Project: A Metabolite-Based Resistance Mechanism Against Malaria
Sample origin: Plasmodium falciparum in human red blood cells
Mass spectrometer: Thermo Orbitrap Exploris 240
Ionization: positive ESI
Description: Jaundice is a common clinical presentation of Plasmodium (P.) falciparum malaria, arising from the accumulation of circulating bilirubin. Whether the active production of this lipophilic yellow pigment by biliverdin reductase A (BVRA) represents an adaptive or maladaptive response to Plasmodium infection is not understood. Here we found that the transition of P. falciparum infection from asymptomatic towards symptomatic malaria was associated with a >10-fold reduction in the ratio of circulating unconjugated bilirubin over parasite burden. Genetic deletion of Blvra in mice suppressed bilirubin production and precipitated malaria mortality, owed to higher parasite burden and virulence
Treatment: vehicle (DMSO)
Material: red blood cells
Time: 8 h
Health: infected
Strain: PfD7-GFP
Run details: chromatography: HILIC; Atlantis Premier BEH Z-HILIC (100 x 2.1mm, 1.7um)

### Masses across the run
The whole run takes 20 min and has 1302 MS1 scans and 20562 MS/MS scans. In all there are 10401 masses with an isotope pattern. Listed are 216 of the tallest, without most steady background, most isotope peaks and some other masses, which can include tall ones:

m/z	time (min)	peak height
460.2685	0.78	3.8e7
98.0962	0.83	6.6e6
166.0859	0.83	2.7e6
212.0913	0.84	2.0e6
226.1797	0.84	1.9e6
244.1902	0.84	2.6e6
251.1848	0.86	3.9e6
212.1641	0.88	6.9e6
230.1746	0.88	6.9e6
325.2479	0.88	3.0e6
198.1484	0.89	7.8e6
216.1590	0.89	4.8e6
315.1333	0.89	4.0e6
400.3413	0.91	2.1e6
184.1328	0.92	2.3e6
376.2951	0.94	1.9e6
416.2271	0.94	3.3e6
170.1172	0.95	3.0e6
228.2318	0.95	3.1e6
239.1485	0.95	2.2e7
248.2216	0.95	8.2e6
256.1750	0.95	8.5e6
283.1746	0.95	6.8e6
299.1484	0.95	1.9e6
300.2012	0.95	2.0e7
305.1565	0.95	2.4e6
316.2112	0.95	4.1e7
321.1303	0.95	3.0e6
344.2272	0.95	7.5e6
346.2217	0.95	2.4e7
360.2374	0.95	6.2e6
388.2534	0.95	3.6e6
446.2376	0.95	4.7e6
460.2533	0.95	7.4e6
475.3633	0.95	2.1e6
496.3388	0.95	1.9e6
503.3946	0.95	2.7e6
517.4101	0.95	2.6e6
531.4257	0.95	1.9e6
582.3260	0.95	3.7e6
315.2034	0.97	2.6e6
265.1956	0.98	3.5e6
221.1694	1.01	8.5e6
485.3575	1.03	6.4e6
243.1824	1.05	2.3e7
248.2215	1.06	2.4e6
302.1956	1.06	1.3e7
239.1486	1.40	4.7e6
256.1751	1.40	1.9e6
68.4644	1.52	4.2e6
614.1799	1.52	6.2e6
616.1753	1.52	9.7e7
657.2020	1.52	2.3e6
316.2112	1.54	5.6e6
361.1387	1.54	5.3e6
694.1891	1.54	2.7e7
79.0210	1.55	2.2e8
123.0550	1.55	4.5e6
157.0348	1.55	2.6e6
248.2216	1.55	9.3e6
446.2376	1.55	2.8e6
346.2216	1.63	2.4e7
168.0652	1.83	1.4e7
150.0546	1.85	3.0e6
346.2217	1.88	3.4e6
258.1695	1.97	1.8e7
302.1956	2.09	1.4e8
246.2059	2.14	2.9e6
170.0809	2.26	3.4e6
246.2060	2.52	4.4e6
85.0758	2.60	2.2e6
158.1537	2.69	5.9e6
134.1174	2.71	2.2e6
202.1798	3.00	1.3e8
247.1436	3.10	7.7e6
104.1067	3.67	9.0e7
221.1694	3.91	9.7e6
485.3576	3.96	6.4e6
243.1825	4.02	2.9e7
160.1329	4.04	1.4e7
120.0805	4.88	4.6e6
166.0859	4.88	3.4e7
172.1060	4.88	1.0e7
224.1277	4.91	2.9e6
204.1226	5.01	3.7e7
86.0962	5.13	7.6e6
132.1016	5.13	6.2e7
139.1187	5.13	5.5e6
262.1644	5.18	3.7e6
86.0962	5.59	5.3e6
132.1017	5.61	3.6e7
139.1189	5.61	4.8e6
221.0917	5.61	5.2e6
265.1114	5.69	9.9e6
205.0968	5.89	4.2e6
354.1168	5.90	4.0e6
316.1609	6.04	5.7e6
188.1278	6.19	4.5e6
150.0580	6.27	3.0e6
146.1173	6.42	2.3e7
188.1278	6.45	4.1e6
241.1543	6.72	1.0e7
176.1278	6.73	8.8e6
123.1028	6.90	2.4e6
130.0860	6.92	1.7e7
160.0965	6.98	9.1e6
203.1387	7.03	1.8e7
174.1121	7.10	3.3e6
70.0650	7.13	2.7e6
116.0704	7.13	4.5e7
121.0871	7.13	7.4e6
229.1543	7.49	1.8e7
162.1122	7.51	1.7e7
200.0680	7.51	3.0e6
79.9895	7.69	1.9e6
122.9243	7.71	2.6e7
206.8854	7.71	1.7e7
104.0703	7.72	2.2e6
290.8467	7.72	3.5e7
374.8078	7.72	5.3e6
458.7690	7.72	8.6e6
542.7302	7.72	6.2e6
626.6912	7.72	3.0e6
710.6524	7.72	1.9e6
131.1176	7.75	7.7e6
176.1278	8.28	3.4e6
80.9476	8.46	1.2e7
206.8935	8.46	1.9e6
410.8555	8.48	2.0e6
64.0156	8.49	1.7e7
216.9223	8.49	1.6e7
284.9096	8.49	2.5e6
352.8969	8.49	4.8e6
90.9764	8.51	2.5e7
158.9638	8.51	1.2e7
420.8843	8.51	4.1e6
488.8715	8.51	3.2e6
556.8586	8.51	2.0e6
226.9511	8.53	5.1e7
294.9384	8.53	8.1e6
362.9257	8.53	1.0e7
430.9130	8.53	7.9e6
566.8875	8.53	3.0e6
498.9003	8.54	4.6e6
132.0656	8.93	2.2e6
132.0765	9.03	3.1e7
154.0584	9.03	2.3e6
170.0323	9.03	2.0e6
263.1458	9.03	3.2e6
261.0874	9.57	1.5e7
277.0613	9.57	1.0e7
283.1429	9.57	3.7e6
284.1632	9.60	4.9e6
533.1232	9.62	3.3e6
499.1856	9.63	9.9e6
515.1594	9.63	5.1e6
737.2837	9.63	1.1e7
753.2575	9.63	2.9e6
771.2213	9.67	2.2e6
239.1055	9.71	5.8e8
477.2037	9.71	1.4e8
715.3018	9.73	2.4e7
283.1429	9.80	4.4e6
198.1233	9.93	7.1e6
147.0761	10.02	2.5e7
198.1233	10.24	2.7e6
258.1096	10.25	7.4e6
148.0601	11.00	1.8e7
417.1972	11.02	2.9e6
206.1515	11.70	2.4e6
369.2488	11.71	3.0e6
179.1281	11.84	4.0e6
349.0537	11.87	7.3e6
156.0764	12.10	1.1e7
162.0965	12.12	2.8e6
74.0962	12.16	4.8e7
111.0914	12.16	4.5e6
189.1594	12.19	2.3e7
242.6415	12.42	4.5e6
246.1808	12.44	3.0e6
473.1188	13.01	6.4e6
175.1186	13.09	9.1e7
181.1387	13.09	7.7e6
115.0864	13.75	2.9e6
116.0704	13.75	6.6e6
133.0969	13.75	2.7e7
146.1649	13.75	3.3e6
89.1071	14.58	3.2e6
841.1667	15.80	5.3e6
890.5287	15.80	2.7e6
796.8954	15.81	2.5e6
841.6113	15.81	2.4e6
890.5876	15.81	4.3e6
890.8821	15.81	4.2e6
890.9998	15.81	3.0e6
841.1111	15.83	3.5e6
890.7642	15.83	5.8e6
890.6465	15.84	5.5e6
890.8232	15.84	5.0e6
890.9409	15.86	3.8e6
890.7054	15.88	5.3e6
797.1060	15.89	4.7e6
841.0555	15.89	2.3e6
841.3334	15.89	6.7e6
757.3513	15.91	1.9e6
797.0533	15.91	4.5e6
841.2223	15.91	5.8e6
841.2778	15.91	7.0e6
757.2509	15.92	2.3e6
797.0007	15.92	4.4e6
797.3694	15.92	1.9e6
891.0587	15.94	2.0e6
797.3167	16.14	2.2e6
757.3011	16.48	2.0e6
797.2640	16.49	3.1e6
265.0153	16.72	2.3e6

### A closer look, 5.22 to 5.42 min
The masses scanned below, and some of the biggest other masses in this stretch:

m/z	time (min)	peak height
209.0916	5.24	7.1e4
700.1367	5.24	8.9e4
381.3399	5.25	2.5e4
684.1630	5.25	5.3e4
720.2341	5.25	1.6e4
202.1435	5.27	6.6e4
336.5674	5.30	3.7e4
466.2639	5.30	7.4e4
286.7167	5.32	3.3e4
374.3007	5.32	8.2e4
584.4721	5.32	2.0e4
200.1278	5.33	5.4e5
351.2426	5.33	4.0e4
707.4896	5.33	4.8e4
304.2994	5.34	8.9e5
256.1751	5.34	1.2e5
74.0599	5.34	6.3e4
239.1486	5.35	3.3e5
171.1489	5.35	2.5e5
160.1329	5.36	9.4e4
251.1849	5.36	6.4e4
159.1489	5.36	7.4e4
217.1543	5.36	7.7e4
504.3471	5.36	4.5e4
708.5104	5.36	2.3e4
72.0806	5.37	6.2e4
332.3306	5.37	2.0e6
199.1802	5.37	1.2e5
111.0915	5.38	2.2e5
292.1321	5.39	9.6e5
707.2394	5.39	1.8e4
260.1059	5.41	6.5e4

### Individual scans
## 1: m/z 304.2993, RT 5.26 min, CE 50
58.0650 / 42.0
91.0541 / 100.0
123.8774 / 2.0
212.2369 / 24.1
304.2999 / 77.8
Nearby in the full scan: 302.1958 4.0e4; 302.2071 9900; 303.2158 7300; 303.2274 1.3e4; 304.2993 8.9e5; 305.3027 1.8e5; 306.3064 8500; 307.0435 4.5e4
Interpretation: [M]+ of C21H38N: Benzododecinium, CCCCCCCCCCCC[N+](C)(C)Cc1ccccc1, or an isomer much like it. Likely class: Benzene and substituted derivatives.
Annotated peaks: 58.0650 = C3H8N+ | 91.0541 = C7H7+ | 212.2369 = C14H30N+ (loss of C7H8) | 304.2999 = C21H38N+ precursor

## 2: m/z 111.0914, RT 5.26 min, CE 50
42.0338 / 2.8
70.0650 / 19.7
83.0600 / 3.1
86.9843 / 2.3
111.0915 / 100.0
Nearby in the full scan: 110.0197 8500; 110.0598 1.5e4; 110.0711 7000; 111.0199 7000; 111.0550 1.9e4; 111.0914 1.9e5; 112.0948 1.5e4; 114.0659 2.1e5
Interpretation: The ion is C6H11N2+.
Annotated peaks: 42.0338 = C2H4N+ (loss of C4H7N) | 70.0650 = C4H8N+ (loss of C2H3N) | 83.0600 = C4H7N2+ (loss of C2H4) | 111.0915 = C6H11N2+ precursor

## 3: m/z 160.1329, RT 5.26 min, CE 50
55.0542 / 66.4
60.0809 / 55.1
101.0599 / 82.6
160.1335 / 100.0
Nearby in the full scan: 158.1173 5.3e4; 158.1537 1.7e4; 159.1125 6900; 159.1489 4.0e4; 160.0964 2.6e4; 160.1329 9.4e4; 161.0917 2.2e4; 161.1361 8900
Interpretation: The ion is C8H18NO2+.
Annotated peaks: 55.0542 = C4H7+ (loss of C4H11NO2) | 60.0809 = C3H10N+ (loss of C5H8O2) | 101.0599 = C5H9O2+ (loss of C3H9N) | 160.1335 = C8H18NO2+ precursor

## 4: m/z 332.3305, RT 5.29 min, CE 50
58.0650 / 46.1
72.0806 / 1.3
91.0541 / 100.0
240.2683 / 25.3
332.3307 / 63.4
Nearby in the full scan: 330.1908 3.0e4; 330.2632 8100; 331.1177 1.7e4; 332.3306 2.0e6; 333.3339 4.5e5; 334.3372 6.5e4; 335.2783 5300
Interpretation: [M]+ of C23H42N: Benzyl-dimethyl-tetradecylammonium, CCCCCCCCCCCCCC[N+](C)(C)Cc1ccccc1, or an isomer much like it. Likely class: Benzene and substituted derivatives.
Annotated peaks: 58.0650 = C3H8N+ | 91.0541 = C7H7+ | 240.2683 = C16H34N+ (loss of C7H8) | 332.3307 = C23H42N+ precursor

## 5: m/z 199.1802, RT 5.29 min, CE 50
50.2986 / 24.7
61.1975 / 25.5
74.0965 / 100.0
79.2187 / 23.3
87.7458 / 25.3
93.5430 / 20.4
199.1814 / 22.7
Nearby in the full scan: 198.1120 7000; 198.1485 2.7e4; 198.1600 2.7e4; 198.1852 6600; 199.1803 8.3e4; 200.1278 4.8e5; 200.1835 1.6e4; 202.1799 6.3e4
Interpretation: The ion is C11H23N2O+. This scan alone may not settle the call.

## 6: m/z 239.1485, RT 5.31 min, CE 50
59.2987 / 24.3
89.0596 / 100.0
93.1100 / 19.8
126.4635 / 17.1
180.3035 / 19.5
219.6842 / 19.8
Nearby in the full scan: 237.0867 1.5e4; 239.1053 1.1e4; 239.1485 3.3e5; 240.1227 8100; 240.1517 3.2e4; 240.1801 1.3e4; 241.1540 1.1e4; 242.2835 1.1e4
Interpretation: The ion is C10H23O6+. This scan alone may not settle the call.

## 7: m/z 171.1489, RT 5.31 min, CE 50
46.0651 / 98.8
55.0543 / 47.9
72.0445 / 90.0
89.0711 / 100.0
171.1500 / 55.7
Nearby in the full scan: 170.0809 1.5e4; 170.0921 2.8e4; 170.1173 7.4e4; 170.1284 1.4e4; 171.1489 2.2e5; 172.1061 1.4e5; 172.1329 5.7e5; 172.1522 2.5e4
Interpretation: 3-Cyclohexyl-1,1-dimethylurea, CN(C)C(=O)NC1CCCCC1; C9H18N2O, [M+H]+. No standard was run. Likely class: Organic carbonic acids and derivatives.
Annotated peaks: 46.0651 = C2H8N+ (loss of C7H11NO) | 55.0543 = C4H7+ (loss of C5H12N2O) | 72.0445 = C3H6NO+ (loss of C6H13N) | 89.0711 = C3H9N2O+ (loss of C6H10) | 171.1500 = C9H19N2O+ precursor
Candidates for C9H18N2O [M+H]+, with the chance of each: 3-Cyclohexyl-1,1-dimethylurea, CN(C)C(=O)NC1CCCCC1 0.92 | not listed 0.08

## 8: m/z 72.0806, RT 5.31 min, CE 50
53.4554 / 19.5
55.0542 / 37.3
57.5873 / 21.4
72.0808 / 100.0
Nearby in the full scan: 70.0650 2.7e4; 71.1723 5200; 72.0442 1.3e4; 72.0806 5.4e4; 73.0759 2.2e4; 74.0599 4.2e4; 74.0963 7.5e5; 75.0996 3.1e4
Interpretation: The ion is C4H10N+. This scan alone may not settle the call.

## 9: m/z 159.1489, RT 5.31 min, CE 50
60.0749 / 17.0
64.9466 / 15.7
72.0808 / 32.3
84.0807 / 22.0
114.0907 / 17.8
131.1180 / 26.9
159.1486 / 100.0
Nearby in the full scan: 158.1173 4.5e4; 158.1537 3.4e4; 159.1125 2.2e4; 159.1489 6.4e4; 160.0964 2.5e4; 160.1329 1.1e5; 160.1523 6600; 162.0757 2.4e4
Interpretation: The ion is C8H19N2O+.
Annotated peaks: 72.0808 = C4H10N+ (loss of C4H9NO) | 84.0807 = C5H10N+ (loss of C3H9NO) | 114.0907 = C6H12NO+ (loss of C2H7N) | 131.1180 = C6H15N2O+ (loss of C2H4) | 159.1486 = C8H19N2O+ precursor

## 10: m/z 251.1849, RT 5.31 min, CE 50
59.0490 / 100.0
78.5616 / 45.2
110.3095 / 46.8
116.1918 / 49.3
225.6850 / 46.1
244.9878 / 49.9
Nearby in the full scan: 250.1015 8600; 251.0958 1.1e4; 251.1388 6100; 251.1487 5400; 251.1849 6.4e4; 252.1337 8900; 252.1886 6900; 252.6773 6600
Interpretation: The ion is C12H27O5+. This scan alone may not settle the call. Some main peaks are unassigned, so the spectrum may be mixed.

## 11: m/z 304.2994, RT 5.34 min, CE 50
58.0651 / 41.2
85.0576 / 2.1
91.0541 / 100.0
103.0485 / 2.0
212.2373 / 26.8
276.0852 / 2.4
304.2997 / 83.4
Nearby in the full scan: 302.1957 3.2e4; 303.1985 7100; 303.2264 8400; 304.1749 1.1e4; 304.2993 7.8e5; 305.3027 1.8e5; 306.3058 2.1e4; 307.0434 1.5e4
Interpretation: The ion is C21H38N+. Likely class: Benzene and substituted derivatives.
Annotated peaks: 58.0651 = C3H8N+ | 91.0541 = C7H7+ | 212.2373 = C14H30N+ (loss of C7H8) | 304.2997 = C21H38N+ precursor

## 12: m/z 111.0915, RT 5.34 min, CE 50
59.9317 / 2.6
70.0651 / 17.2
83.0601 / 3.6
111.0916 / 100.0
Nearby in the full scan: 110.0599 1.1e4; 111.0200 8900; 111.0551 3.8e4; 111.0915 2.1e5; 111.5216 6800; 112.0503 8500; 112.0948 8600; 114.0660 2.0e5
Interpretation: The ion is C6H11N2+.
Annotated peaks: 70.0651 = C4H8N+ (loss of C2H3N) | 83.0601 = C4H7N2+ (loss of C2H4) | 111.0916 = C6H11N2+ precursor

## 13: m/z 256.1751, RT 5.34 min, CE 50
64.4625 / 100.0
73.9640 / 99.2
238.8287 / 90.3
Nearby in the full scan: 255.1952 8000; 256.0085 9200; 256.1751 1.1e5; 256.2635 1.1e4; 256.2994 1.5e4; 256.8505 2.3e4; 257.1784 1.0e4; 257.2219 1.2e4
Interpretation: The ion is C10H26NO6+. This ion alone may not settle the call. Some main peaks are unassigned, so the spectrum may be mixed.

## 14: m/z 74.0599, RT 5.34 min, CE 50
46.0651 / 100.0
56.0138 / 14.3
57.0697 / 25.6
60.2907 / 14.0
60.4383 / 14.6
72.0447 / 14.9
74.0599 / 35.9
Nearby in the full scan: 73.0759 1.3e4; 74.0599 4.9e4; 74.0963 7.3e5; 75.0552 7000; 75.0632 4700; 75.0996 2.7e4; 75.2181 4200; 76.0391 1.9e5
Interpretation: Ion C3H8NO+, likely [M+H]+ of C3H7NO; structure open. The spectrum may be mixed.
Annotated peaks: 46.0651 = C2H8N+ (loss of CO) | 74.0599 = C3H8NO+ precursor
Candidates for C3H7NO [M+H]+, with the chance of each: Dimethylformamide, CN(C)C=O 0.33 | N-ethylformamide, CCNC=O 0.05 | N-Methylacetamide, CNC(C)=O 0.04 | not listed 0.58

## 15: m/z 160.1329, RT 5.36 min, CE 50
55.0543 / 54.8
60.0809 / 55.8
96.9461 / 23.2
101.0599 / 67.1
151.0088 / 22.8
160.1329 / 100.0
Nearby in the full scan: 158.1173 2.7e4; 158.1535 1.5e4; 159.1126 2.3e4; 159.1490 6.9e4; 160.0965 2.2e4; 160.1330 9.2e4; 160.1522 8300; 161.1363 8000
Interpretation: The ion is C8H18NO2+.
Annotated peaks: 55.0543 = C4H7+ (loss of C4H11NO2) | 60.0809 = C3H10N+ (loss of C5H8O2) | 101.0599 = C5H9O2+ (loss of C3H9N) | 160.1329 = C8H18NO2+ precursor

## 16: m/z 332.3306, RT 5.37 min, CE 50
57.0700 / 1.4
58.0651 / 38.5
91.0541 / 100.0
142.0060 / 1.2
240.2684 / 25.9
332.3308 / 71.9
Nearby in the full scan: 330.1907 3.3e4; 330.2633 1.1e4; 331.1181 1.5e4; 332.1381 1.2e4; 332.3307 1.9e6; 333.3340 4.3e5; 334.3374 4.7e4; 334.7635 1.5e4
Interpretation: The ion is C23H42N+. Likely class: Benzene and substituted derivatives.
Annotated peaks: 58.0651 = C3H8N+ | 91.0541 = C7H7+ | 240.2684 = C16H34N+ (loss of C7H8) | 332.3308 = C23H42N+ precursor

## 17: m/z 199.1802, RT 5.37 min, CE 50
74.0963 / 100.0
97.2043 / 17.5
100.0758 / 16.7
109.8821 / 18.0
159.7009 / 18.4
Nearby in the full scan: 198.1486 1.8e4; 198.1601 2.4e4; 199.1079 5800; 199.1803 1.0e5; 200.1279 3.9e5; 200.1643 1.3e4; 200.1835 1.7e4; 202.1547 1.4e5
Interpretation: Ion C11H23N2O+, likely [M+H]+ of C11H22N2O; structure open. Likely class: Organic carbonic acids and derivatives.
Annotated peaks: 74.0963 = C4H12N+ (loss of C7H11NO) | 100.0758 = C5H10NO+ (loss of C6H13N)
Candidates for C11H22N2O [M+H]+, with the chance of each: 3-cyclohexyl-1,1-diethylurea, CCN(CC)C(=O)NC1CCCCC1 0.40 | not listed 0.60

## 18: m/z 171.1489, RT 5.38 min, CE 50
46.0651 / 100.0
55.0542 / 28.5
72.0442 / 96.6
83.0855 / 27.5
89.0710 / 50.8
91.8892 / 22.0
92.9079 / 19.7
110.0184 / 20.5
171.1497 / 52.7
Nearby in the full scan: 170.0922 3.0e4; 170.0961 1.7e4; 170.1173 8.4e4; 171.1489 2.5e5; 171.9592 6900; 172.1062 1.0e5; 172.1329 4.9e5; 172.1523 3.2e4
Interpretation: [M+H]+ of C9H18N2O: 3-Cyclohexyl-1,1-dimethylurea, CN(C)C(=O)NC1CCCCC1, or an isomer much like it. Likely class: Organic carbonic acids and derivatives.
Annotated peaks: 46.0651 = C2H8N+ (loss of C7H11NO) | 55.0542 = C4H7+ (loss of C5H12N2O) | 72.0442 = C3H6NO+ (loss of C6H13N) | 83.0855 = C6H11+ (loss of C3H8N2O) | 89.0710 = C3H9N2O+ (loss of C6H10) | 171.1497 = C9H19N2O+ precursor
Candidates for C9H18N2O [M+H]+, with the chance of each: 3-Cyclohexyl-1,1-dimethylurea, CN(C)C(=O)NC1CCCCC1 0.46 | not listed 0.54

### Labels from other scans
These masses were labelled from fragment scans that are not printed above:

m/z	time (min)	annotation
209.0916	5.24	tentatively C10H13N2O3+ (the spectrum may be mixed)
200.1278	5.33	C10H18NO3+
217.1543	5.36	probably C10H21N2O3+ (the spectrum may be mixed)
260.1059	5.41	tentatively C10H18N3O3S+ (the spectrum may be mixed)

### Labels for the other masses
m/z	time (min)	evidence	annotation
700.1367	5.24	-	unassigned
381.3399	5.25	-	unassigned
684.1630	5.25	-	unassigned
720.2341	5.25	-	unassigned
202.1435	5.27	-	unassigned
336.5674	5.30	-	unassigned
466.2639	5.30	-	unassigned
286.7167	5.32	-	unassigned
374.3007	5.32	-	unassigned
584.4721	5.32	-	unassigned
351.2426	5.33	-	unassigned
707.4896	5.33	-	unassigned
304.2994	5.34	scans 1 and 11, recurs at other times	Benzododecinium or an isomer, C21H38N [M]+, usually a lab contaminant (perhaps background, or a peak's tail)
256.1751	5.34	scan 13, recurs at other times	probably C10H26NO6+ (the spectrum may be mixed) (perhaps background, or a peak's tail)
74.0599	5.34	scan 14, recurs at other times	probably C3H7NO [M+H]+ (the spectrum may be mixed) (perhaps background, or a peak's tail)
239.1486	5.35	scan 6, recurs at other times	probably C10H23O6+ (perhaps background, or a peak's tail)
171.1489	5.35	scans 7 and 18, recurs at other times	3-Cyclohexyl-1,1-dimethylurea, C9H18N2O [M+H]+ (perhaps background, or a peak's tail)
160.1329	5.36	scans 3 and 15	C8H18NO2+
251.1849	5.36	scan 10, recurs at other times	probably C12H27O5+ (the spectrum may be mixed) (perhaps background, or a peak's tail)
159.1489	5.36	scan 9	C8H19N2O+
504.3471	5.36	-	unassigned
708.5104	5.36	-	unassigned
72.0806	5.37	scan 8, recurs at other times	probably C4H10N+ (perhaps background, or a peak's tail)
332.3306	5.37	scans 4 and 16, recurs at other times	Benzyl-dimethyl-tetradecylammonium or an isomer, C23H42N [M]+, usually a lab contaminant (perhaps background, or a peak's tail)
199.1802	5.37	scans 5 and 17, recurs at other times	probably C11H22N2O [M+H]+ (perhaps background, or a peak's tail)
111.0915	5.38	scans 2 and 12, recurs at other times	C6H11N2+ (perhaps background, or a peak's tail)
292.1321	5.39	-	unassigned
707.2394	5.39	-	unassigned